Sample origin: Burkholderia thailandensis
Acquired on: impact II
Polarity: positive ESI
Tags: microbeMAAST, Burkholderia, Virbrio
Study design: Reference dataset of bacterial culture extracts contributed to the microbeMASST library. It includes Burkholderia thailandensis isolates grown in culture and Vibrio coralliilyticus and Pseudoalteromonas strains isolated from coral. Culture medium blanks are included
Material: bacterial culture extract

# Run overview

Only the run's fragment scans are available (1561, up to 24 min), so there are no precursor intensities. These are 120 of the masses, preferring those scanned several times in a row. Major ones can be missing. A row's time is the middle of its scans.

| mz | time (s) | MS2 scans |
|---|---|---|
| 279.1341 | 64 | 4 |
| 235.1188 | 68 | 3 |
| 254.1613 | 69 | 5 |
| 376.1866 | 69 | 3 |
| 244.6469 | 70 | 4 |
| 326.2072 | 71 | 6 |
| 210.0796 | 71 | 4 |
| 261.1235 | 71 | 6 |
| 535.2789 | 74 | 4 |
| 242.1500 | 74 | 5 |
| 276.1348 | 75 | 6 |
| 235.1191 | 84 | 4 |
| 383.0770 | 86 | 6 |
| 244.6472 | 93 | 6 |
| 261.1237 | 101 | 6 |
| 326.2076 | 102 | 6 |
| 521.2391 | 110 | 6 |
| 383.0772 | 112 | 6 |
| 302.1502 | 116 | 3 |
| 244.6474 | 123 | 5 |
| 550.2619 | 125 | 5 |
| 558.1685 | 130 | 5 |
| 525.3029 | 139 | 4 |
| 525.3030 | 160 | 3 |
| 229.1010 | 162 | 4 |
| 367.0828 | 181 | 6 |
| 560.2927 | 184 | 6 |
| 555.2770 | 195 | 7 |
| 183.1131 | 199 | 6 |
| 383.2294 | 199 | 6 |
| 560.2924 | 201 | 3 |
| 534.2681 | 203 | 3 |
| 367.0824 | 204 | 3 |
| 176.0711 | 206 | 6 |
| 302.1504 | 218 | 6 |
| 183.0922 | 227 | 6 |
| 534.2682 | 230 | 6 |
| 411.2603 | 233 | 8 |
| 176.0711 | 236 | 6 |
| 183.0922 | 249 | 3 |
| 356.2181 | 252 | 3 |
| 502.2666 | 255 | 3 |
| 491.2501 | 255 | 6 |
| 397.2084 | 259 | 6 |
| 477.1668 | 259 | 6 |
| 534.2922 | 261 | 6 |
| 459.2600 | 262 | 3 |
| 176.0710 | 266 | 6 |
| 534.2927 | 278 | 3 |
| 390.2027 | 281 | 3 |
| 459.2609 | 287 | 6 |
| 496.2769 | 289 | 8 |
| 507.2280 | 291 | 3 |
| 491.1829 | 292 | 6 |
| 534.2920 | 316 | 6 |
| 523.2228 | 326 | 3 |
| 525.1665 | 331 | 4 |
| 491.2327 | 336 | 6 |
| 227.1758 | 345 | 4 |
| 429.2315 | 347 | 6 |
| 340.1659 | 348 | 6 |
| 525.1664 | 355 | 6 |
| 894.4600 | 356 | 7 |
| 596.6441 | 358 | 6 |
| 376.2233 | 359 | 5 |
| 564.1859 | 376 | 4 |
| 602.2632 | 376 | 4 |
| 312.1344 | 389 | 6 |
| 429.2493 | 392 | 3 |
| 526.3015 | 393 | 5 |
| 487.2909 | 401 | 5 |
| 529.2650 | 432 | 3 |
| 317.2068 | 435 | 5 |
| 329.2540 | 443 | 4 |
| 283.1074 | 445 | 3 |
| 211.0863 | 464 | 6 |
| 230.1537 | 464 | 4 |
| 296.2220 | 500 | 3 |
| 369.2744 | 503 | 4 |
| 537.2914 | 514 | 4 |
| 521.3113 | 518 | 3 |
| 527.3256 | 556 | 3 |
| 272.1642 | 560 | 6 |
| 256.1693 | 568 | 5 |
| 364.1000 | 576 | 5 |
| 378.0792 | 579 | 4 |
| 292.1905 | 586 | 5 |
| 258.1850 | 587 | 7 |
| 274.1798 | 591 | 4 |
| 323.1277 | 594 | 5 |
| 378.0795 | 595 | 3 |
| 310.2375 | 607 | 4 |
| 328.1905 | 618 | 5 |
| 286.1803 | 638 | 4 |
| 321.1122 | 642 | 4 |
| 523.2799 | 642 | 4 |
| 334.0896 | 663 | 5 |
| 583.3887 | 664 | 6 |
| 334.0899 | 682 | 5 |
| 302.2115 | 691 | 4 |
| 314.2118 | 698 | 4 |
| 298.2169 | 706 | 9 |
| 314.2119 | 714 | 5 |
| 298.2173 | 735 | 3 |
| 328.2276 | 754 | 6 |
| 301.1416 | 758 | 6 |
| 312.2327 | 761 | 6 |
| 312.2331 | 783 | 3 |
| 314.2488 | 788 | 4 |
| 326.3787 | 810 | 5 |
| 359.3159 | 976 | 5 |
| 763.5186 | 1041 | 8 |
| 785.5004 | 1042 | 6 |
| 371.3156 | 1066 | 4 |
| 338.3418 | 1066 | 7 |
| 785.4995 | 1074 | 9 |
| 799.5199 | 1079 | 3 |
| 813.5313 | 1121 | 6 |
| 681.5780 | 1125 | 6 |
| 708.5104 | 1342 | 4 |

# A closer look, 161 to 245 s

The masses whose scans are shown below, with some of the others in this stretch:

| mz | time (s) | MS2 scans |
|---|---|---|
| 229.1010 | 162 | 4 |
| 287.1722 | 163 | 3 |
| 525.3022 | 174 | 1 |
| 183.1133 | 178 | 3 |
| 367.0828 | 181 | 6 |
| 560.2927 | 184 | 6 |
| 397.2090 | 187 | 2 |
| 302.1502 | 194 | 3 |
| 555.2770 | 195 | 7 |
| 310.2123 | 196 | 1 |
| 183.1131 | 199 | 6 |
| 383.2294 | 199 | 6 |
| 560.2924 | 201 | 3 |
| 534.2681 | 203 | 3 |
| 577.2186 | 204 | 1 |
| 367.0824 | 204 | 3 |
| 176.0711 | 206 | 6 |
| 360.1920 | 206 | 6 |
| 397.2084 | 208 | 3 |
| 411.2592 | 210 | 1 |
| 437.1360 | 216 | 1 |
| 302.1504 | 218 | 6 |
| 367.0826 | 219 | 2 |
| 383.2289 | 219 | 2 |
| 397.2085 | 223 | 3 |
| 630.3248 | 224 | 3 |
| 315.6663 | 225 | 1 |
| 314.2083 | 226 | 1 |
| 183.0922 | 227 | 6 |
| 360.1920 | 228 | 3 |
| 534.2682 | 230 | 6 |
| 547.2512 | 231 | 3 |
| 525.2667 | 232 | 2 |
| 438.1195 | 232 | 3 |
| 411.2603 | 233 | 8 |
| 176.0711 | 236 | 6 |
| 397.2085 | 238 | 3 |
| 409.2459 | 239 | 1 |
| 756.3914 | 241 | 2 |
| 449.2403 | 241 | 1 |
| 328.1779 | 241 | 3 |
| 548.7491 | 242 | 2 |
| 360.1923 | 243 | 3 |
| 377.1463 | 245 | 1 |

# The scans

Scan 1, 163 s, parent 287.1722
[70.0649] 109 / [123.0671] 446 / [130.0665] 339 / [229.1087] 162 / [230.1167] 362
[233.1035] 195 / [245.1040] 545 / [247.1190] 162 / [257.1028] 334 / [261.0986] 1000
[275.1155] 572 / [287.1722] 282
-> Small ions: 70.0649 C4H8N+.

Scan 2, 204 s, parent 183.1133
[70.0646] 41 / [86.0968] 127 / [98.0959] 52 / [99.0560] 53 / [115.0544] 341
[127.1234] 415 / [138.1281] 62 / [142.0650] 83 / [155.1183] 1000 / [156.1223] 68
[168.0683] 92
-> Ion C9H15N2O2+, likely [M+H]+ of C9H14N2O2; structure open. Confidence 0.79.
Annotated peaks:
70.0646: C4H8N+
86.0968: C5H12N+ (C4H3NO2 lost)
98.0959: C6H12N+ (C3H3NO2 lost)
99.0560: C4H7N2O+ (C5H8O lost)
127.1234: C7H15N2+ (C2O2 lost)
155.1183: C8H15N2O+ (CO lost)
Chance of each structure for C9H14N2O2 [M+H]+:
Cyclo(dehydroala-Leu), C=C1NC(=O)C(CC(C)C)NC1=O (25%)
Brevibactin B, CC=C1NC(=O)C(C(C)C)NC1=O (4%)
other (71%)

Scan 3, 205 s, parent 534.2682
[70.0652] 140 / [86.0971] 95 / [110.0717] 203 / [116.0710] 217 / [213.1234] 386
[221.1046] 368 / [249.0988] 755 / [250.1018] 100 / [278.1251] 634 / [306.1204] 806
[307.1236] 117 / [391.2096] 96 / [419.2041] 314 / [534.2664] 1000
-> Ion C24H36N7O7+, likely [M+H]+ of C24H35N7O7; structure open. Confidence 0.81.
Annotated peaks:
70.0652: C4H8N+
86.0971: C5H12N+
110.0717: C5H8N3+
116.0710: C5H10NO2+
213.1234: C10H17N2O3+
221.1046: C10H13N4O2+
306.1204: C13H16N5O4+
419.2041: C19H27N6O5+
534.2664: C24H36N7O7+ precursor
Chance of each structure for C24H35N7O7 [M+H]+:
CC(C)CC(NC(=O)CNC(=O)C(Cc1cnc[nH]1)NC(=O)C1CCC(=O)N1)C(=O)N1CCCC1C(=O)O (in silico) (8%)
CCC(C)C(NC(=O)CNC(=O)C(Cc1cnc[nH]1)NC(=O)C1CCC(=O)N1)C(=O)N1CCCC1C(=O)O (in silico) (5%)
other (87%)

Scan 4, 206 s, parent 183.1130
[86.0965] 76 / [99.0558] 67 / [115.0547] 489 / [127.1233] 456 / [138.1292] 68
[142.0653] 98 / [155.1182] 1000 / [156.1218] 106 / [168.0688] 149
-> Ion C9H15N2O2+, likely [M+H]+ of C9H14N2O2; structure open. Confidence 0.78.
Annotated peaks:
86.0965: C5H12N+ (C4H3NO2 lost)
99.0558: C4H7N2O+ (C5H8O lost)
127.1233: C7H15N2+ (C2O2 lost)
155.1182: C8H15N2O+ (CO lost)
Chance of each structure for C9H14N2O2 [M+H]+:
Cyclo(dehydroala-Leu), C=C1NC(=O)C(CC(C)C)NC1=O (25%)
Brevibactin B, CC=C1NC(=O)C(C(C)C)NC1=O (4%)
other (71%)

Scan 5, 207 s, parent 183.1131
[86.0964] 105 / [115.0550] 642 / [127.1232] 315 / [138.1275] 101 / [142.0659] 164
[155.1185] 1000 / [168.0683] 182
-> Ion C9H15N2O2+, likely [M+H]+ of C9H14N2O2; structure open. Confidence 0.77.
Annotated peaks:
86.0964: C5H12N+ (C4H3NO2 lost)
127.1232: C7H15N2+ (C2O2 lost)
155.1185: C8H15N2O+ (CO lost)
Chance of each structure for C9H14N2O2 [M+H]+:
Cyclo(dehydroala-Leu), C=C1NC(=O)C(CC(C)C)NC1=O (25%)
Brevibactin B, CC=C1NC(=O)C(C(C)C)NC1=O (4%)
other (71%)

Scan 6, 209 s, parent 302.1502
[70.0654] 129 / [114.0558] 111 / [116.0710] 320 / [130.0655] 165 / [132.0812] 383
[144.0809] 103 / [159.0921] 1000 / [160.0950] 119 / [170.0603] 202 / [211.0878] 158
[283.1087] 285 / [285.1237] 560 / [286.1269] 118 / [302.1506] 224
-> [M+H]+ of C16H19N3O3; probably trp-pro, NC(Cc1c[nH]c2ccccc12)C(=O)N1CCCC1C(=O)O or a near isomer. Confidence 0.85.
Annotated peaks:
70.0654: C4H8N+
114.0558: C5H8NO2+
116.0710: C5H10NO2+
130.0655: C9H8N+
132.0812: C9H10N+
144.0809: C10H10N+
159.0921: C10H11N2+
170.0603: C11H8NO+
211.0878: C13H11N2O+ (C3H9NO2 lost)
285.1237: C16H17N2O3+ (NH3 lost)
302.1506: C16H20N3O3+ precursor

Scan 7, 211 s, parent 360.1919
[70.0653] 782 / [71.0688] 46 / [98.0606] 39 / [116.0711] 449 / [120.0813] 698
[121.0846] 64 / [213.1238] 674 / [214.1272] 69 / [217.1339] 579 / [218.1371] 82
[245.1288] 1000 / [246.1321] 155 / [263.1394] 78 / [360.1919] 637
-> [M+H]+ of C19H25N3O4; probably Phe-Pro-Pro, NC(Cc1ccccc1)C(=O)N1CCCC1C(=O)N1CCCC1C(=O)O or a near isomer. Confidence 0.75.
Annotated peaks:
70.0653: C4H8N+
116.0711: C5H10NO2+
120.0813: C8H10N+
213.1238: C10H17N2O3+
217.1339: C13H17N2O+
245.1288: C14H17N2O2+
263.1394: C14H19N2O3+ (C5H7NO lost)
360.1919: C19H26N3O4+ precursor

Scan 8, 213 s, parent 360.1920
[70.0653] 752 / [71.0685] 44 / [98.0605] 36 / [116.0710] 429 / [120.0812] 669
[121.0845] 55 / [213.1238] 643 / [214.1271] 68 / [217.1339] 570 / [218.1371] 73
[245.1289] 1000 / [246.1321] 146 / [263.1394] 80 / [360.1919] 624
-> [M+H]+ of C19H25N3O4; probably Phe-Pro-Pro, NC(Cc1ccccc1)C(=O)N1CCCC1C(=O)N1CCCC1C(=O)O or a near isomer. Confidence 0.75.
Annotated peaks:
70.0653: C4H8N+
116.0710: C5H10NO2+
120.0812: C8H10N+
213.1238: C10H17N2O3+
217.1339: C13H17N2O+
245.1289: C14H17N2O2+
263.1394: C14H19N2O3+ (C5H7NO lost)
360.1919: C19H26N3O4+ precursor

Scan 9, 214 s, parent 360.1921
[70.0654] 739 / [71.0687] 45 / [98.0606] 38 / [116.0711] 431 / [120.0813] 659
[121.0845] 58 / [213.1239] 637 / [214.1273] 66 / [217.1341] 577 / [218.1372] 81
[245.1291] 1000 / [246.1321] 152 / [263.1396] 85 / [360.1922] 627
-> [M+H]+ of C19H25N3O4; probably Phe-Pro-Pro, NC(Cc1ccccc1)C(=O)N1CCCC1C(=O)N1CCCC1C(=O)O or a near isomer. Confidence 0.75.
Annotated peaks:
70.0654: C4H8N+
116.0711: C5H10NO2+
120.0813: C8H10N+
213.1239: C10H17N2O3+
217.1341: C13H17N2O+
245.1291: C14H17N2O2+
263.1396: C14H19N2O3+ (C5H7NO lost)
360.1922: C19H26N3O4+ precursor

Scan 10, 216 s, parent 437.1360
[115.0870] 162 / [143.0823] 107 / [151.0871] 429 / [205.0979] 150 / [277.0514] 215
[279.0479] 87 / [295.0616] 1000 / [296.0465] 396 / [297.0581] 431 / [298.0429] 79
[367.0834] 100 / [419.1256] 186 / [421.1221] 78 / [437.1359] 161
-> Formula candidates: C14H26N2NaO12+ 0.34; C24H17N6O3+ 0.12. Precursor loses H2O to 419.1256. Small ions: 115.0870 C5H11N2O+.

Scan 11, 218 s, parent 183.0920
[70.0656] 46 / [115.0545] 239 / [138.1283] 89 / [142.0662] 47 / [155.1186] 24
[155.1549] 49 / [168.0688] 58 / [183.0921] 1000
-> [M+H]+ of C12H10N2, probably Harman, Cc1nccc2c1[nH]c1ccccc12. Confidence 0.86.
Annotated peaks:
115.0545: C9H7+ (C3H4N2 lost)
142.0662: C10H8N+ (C2H3N lost)
168.0688: C11H8N2+•
183.0921: C12H11N2+ precursor
Chance of each structure for C12H10N2 [M+H]+:
Harman, Cc1nccc2c1[nH]c1ccccc12 (86%)
other (14%)

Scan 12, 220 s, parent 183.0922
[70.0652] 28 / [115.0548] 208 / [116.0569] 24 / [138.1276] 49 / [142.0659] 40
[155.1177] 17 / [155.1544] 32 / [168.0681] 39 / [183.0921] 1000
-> [M+H]+ of C12H10N2, probably Harman, Cc1nccc2c1[nH]c1ccccc12. Confidence 0.86. Class: Harmala alkaloids.
Annotated peaks:
115.0548: C9H7+ (C3H4N2 lost)
142.0659: C10H8N+ (C2H3N lost)
168.0681: C11H8N2+•
183.0921: C12H11N2+ precursor
Chance of each structure for C12H10N2 [M+H]+:
Harman, Cc1nccc2c1[nH]c1ccccc12 (86%)
other (14%)

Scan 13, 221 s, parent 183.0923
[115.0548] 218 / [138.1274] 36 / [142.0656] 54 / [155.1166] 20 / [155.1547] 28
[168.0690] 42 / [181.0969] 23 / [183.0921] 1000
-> [M+H]+ of C12H10N2, probably Harman, Cc1nccc2c1[nH]c1ccccc12. Confidence 0.85.
Annotated peaks:
115.0548: C9H7+ (C3H4N2 lost)
142.0656: C10H8N+ (C2H3N lost)
168.0690: C11H8N2+•
183.0921: C12H11N2+ precursor
Chance of each structure for C12H10N2 [M+H]+:
Harman, Cc1nccc2c1[nH]c1ccccc12 (85%)
other (15%)

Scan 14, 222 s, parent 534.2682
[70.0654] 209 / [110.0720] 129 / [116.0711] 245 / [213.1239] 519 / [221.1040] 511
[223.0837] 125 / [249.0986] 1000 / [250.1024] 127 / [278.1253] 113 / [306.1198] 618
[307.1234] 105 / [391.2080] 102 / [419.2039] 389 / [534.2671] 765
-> Ion C24H36N7O7+, likely [M+H]+ of C24H35N7O7; structure open. Confidence 0.82.
Annotated peaks:
70.0654: C4H8N+
110.0720: C5H8N3+
116.0711: C5H10NO2+
213.1239: C10H17N2O3+
223.0837: C9H11N4O3+
306.1198: C13H16N5O4+
391.2080: C18H27N6O4+
419.2039: C19H27N6O5+
534.2671: C24H36N7O7+ precursor
Chance of each structure for C24H35N7O7 [M+H]+:
CC(C)CC(NC(=O)CNC(=O)C(Cc1cnc[nH]1)NC(=O)C1CCC(=O)N1)C(=O)N1CCCC1C(=O)O (in silico) (8%)
CCC(C)C(NC(=O)CNC(=O)C(Cc1cnc[nH]1)NC(=O)C1CCC(=O)N1)C(=O)N1CCCC1C(=O)O (in silico) (5%)
other (87%)

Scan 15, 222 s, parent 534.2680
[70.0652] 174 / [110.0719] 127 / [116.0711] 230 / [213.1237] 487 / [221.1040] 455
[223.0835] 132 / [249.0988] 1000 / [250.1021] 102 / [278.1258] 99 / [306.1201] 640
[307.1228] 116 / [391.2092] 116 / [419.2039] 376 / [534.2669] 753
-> Ion C24H36N7O7+, likely [M+H]+ of C24H35N7O7; structure open. Confidence 0.82.
Annotated peaks:
70.0652: C4H8N+
110.0719: C5H8N3+
116.0711: C5H10NO2+
213.1237: C10H17N2O3+
223.0835: C9H11N4O3+
306.1201: C13H16N5O4+
391.2092: C18H27N6O4+
419.2039: C19H27N6O5+
534.2669: C24H36N7O7+ precursor
Chance of each structure for C24H35N7O7 [M+H]+:
CC(C)CC(NC(=O)CNC(=O)C(Cc1cnc[nH]1)NC(=O)C1CCC(=O)N1)C(=O)N1CCCC1C(=O)O (in silico) (8%)
CCC(C)C(NC(=O)CNC(=O)C(Cc1cnc[nH]1)NC(=O)C1CCC(=O)N1)C(=O)N1CCCC1C(=O)O (in silico) (5%)
other (87%)

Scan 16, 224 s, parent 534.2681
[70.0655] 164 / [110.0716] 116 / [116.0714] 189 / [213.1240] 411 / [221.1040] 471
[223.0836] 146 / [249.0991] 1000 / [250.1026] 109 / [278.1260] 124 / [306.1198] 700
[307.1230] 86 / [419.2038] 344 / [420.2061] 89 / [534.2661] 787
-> Ion C24H36N7O7+, likely [M+H]+ of C24H35N7O7; structure open. Confidence 0.82. Class: Polypeptides.
Annotated peaks:
70.0655: C4H8N+
110.0716: C5H8N3+
116.0714: C5H10NO2+
213.1240: C10H17N2O3+
223.0836: C9H11N4O3+
306.1198: C13H16N5O4+
419.2038: C19H27N6O5+
534.2661: C24H36N7O7+ precursor
Chance of each structure for C24H35N7O7 [M+H]+:
CC(C)CC(NC(=O)CNC(=O)C(Cc1cnc[nH]1)NC(=O)C1CCC(=O)N1)C(=O)N1CCCC1C(=O)O (in silico) (8%)
CCC(C)C(NC(=O)CNC(=O)C(Cc1cnc[nH]1)NC(=O)C1CCC(=O)N1)C(=O)N1CCCC1C(=O)O (in silico) (5%)
other (87%)

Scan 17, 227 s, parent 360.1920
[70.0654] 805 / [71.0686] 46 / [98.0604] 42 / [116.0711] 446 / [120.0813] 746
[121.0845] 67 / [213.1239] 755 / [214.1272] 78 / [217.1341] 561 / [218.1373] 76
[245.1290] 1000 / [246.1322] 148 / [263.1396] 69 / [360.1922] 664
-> [M+H]+ of C19H25N3O4; probably Phe-Pro-Pro, NC(Cc1ccccc1)C(=O)N1CCCC1C(=O)N1CCCC1C(=O)O or a near isomer. Confidence 0.75.
Annotated peaks:
70.0654: C4H8N+
98.0604: C5H8NO+
116.0711: C5H10NO2+
120.0813: C8H10N+
213.1239: C10H17N2O3+
217.1341: C13H17N2O+
245.1290: C14H17N2O2+
263.1396: C14H19N2O3+ (C5H7NO lost)
360.1922: C19H26N3O4+ precursor

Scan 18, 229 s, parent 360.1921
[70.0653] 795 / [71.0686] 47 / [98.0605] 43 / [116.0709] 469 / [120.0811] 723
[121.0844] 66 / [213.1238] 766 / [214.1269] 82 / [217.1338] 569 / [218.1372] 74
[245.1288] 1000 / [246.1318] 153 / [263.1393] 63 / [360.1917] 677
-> [M+H]+ of C19H25N3O4; probably Phe-Pro-Pro, NC(Cc1ccccc1)C(=O)N1CCCC1C(=O)N1CCCC1C(=O)O or a near isomer. Confidence 0.75. Class: Polypeptides.
Annotated peaks:
70.0653: C4H8N+
98.0605: C5H8NO+
116.0709: C5H10NO2+
120.0811: C8H10N+
213.1238: C10H17N2O3+
217.1338: C13H17N2O+
245.1288: C14H17N2O2+
263.1393: C14H19N2O3+ (C5H7NO lost)
360.1917: C19H26N3O4+ precursor

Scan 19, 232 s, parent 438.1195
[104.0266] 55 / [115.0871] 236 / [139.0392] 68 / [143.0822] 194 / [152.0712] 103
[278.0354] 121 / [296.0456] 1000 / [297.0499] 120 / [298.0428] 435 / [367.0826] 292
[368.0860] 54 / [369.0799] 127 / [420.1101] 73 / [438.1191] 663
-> Tentatively Bactobolin D, CC(N)C(=O)NC(C)C(=O)NC1C2CC(O)CC(O)=C2C(=O)OC1(C)C(Cl)Cl or a related isomer (C17H25Cl2N3O6, [M+H]+). Confidence 0.63. Class: Carboxylic acids and derivatives.
Annotated peaks:
104.0266: C4H7ClN+
115.0871: C5H11N2O+
139.0392: C7H7O3+
143.0822: C6H11N2O2+
152.0712: C8H10NO2+
278.0354: C11H14Cl2NO3+
296.0456: C11H16Cl2NO4+
367.0826: C14H21Cl2N2O5+ (C3H5NO lost)
420.1101: C17H24Cl2N3O5+ (H2O lost)
438.1191: C17H26Cl2N3O6+ precursor

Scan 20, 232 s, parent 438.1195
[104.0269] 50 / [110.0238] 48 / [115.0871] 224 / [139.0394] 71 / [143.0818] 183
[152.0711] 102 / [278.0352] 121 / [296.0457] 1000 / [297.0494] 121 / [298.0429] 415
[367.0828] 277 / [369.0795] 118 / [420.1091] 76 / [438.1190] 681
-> Tentatively Bactobolin D, CC(N)C(=O)NC(C)C(=O)NC1C2CC(O)CC(O)=C2C(=O)OC1(C)C(Cl)Cl or a related isomer (C17H25Cl2N3O6, [M+H]+). Confidence 0.63.
Annotated peaks:
104.0269: C4H7ClN+
110.0238: C5H4NO2+
115.0871: C5H11N2O+
139.0394: C7H7O3+
143.0818: C6H11N2O2+
152.0711: C8H10NO2+
278.0352: C11H14Cl2NO3+
296.0457: C11H16Cl2NO4+
367.0828: C14H21Cl2N2O5+ (C3H5NO lost)
420.1091: C17H24Cl2N3O5+ (H2O lost)
438.1190: C17H26Cl2N3O6+ precursor

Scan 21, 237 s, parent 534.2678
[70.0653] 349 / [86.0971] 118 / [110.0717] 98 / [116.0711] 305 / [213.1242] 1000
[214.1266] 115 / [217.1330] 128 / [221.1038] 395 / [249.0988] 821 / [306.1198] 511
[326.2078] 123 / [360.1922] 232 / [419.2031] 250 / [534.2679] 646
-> Ion C24H36N7O7+, likely [M+H]+ of C24H35N7O7; structure open. Confidence 0.81.
Annotated peaks:
70.0653: C4H8N+
86.0971: C5H12N+
110.0717: C5H8N3+
116.0711: C5H10NO2+
213.1242: C10H17N2O3+
217.1330: C13H17N2O+
306.1198: C13H16N5O4+
360.1922: C19H26N3O4+
419.2031: C19H27N6O5+
534.2679: C24H36N7O7+ precursor
Chance of each structure for C24H35N7O7 [M+H]+:
CC(C)CC(NC(=O)CNC(=O)C(Cc1cnc[nH]1)NC(=O)C1CCC(=O)N1)C(=O)N1CCCC1C(=O)O (in silico) (8%)
CCC(C)C(NC(=O)CNC(=O)C(Cc1cnc[nH]1)NC(=O)C1CCC(=O)N1)C(=O)N1CCCC1C(=O)O (in silico) (5%)
other (87%)

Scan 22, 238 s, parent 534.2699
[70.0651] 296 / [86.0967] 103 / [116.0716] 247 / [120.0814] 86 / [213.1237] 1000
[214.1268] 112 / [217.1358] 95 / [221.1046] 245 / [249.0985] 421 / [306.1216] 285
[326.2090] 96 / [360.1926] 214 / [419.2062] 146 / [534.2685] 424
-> Ion C24H36N7O7+, likely [M+H]+ of C24H35N7O7; structure open. Confidence 0.75. Class: Polypeptides. This scan alone may not settle the call.
Annotated peaks:
70.0651: C4H8N+
86.0967: C5H12N+
116.0716: C5H10NO2+
120.0814: C8H10N+
213.1237: C10H17N2O3+
221.1046: C10H13N4O2+
360.1926: C19H26N3O4+
534.2685: C24H36N7O7+ precursor

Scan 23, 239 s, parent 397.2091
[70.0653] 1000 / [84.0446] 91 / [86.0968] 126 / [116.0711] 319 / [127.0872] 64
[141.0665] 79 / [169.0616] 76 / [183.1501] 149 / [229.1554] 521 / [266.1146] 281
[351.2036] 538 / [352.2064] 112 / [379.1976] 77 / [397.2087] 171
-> Ion C18H29N4O6+, likely [M+H]+ of C18H28N4O6; structure open. Confidence 0.88.
Annotated peaks:
70.0653: C4H8N+
84.0446: C4H6NO+
86.0968: C5H12N+
116.0711: C5H10NO2+
127.0872: C6H11N2O+
141.0665: C6H9N2O2+
169.0616: C7H9N2O3+
183.1501: C10H19N2O+
229.1554: C11H21N2O3+
266.1146: C12H16N3O4+
351.2036: C17H27N4O4+ (CH2O2 lost)
379.1976: C18H27N4O5+ (H2O lost)
397.2087: C18H29N4O6+ precursor
Chance of each structure for C18H28N4O6 [M+H]+:
CCC(C)C(NC(=O)C1CCCN1C(=O)CNC(=O)C1CCC(=O)N1)C(=O)O (in silico) (11%)
CC(C)CC(NC(=O)C1CCCN1C(=O)CNC(=O)C1CCC(=O)N1)C(=O)O (in silico) (3%)
other (86%)

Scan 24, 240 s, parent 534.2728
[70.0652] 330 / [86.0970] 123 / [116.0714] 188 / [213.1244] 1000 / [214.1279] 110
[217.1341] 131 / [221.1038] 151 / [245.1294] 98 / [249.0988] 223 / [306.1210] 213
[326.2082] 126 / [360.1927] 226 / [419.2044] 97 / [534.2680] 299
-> Small ions: 116.0714 C5H10NO2+, 86.0970 C5H12N+, 70.0652 C4H8N+.

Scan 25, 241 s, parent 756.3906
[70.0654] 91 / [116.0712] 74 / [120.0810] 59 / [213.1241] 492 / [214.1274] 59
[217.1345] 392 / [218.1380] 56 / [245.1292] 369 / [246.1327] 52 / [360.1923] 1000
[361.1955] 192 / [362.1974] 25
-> Best ion formula, uncertain: C37H54N7O10+. Confidence 0.89. Class: Polypeptides.
Annotated peaks:
70.0654: C4H8N+
116.0712: C5H10NO2+
120.0810: C8H10N+
213.1241: C10H17N2O3+
217.1345: C13H17N2O+
245.1292: C14H17N2O2+

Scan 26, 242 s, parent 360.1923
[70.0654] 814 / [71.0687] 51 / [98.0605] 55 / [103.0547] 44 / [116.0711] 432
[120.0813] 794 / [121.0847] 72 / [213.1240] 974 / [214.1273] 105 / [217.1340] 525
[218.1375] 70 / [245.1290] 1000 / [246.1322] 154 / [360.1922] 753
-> [M+H]+ of C19H25N3O4; probably Phe-Pro-Pro, NC(Cc1ccccc1)C(=O)N1CCCC1C(=O)N1CCCC1C(=O)O or a near isomer. Confidence 0.75.
Annotated peaks:
70.0654: C4H8N+
98.0605: C5H8NO+
103.0547: C8H7+
116.0711: C5H10NO2+
120.0813: C8H10N+
213.1240: C10H17N2O3+
217.1340: C13H17N2O+
245.1290: C14H17N2O2+
360.1922: C19H26N3O4+ precursor

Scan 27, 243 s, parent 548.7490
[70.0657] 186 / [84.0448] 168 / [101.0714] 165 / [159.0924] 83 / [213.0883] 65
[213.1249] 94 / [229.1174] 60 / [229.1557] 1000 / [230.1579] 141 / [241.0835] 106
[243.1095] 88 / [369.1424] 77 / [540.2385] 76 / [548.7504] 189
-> Small ions: 101.0714 C4H9N2O+, 84.0448 C4H6NO+, 70.0657 C4H8N+.

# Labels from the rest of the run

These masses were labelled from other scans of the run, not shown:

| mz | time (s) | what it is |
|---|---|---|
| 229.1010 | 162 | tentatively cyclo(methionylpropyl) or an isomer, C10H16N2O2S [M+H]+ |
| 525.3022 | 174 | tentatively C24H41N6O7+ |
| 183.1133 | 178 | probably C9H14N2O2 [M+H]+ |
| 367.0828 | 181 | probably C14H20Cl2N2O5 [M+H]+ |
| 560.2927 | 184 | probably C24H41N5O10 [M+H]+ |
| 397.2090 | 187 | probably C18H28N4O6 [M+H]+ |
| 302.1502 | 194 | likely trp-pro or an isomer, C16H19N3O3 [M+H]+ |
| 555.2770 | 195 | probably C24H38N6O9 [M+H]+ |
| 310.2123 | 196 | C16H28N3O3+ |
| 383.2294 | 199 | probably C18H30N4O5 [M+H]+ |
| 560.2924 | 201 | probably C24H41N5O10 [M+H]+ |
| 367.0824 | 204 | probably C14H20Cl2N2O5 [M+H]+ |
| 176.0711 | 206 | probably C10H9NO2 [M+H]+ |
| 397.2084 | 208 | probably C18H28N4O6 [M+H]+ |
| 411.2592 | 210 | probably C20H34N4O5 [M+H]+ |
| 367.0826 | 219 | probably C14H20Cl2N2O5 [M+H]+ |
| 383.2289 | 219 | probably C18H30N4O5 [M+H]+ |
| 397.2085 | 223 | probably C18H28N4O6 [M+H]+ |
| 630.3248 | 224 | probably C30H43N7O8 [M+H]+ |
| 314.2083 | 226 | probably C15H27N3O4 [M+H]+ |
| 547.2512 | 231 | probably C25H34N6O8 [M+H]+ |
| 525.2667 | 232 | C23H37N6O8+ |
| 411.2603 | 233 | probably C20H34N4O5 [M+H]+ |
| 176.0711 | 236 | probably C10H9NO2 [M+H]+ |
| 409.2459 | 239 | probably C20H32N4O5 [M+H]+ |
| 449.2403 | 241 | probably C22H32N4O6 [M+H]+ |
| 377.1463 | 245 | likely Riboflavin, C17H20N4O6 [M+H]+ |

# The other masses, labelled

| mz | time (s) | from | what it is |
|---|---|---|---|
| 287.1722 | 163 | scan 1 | unknown |
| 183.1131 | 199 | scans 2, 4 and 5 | probably C9H14N2O2 [M+H]+ |
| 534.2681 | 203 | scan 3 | probably C24H35N7O7 [M+H]+ |
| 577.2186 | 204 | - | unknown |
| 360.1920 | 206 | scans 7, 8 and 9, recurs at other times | likely Phe-Pro-Pro or an isomer, C19H25N3O4 [M+H]+ (perhaps background, or a peak's tail) |
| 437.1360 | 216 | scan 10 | unknown |
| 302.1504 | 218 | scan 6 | likely trp-pro or an isomer, C16H19N3O3 [M+H]+ |
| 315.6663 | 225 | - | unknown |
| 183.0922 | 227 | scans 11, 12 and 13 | likely Harman, C12H10N2 [M+H]+ |
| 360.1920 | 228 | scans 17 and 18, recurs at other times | likely Phe-Pro-Pro or an isomer, C19H25N3O4 [M+H]+ (perhaps background, or a peak's tail) |
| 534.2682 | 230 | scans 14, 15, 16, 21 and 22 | probably C24H35N7O7 [M+H]+ |
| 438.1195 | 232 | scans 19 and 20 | tentatively Bactobolin D or an isomer, C17H25Cl2N3O6 [M+H]+ |
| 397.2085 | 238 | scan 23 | probably C18H28N4O6 [M+H]+ |
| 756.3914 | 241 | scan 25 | tentatively C37H54N7O10+ |
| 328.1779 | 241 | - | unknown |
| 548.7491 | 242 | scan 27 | unknown |
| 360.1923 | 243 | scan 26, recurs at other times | likely Phe-Pro-Pro or an isomer, C19H25N3O4 [M+H]+ (perhaps background, or a peak's tail) |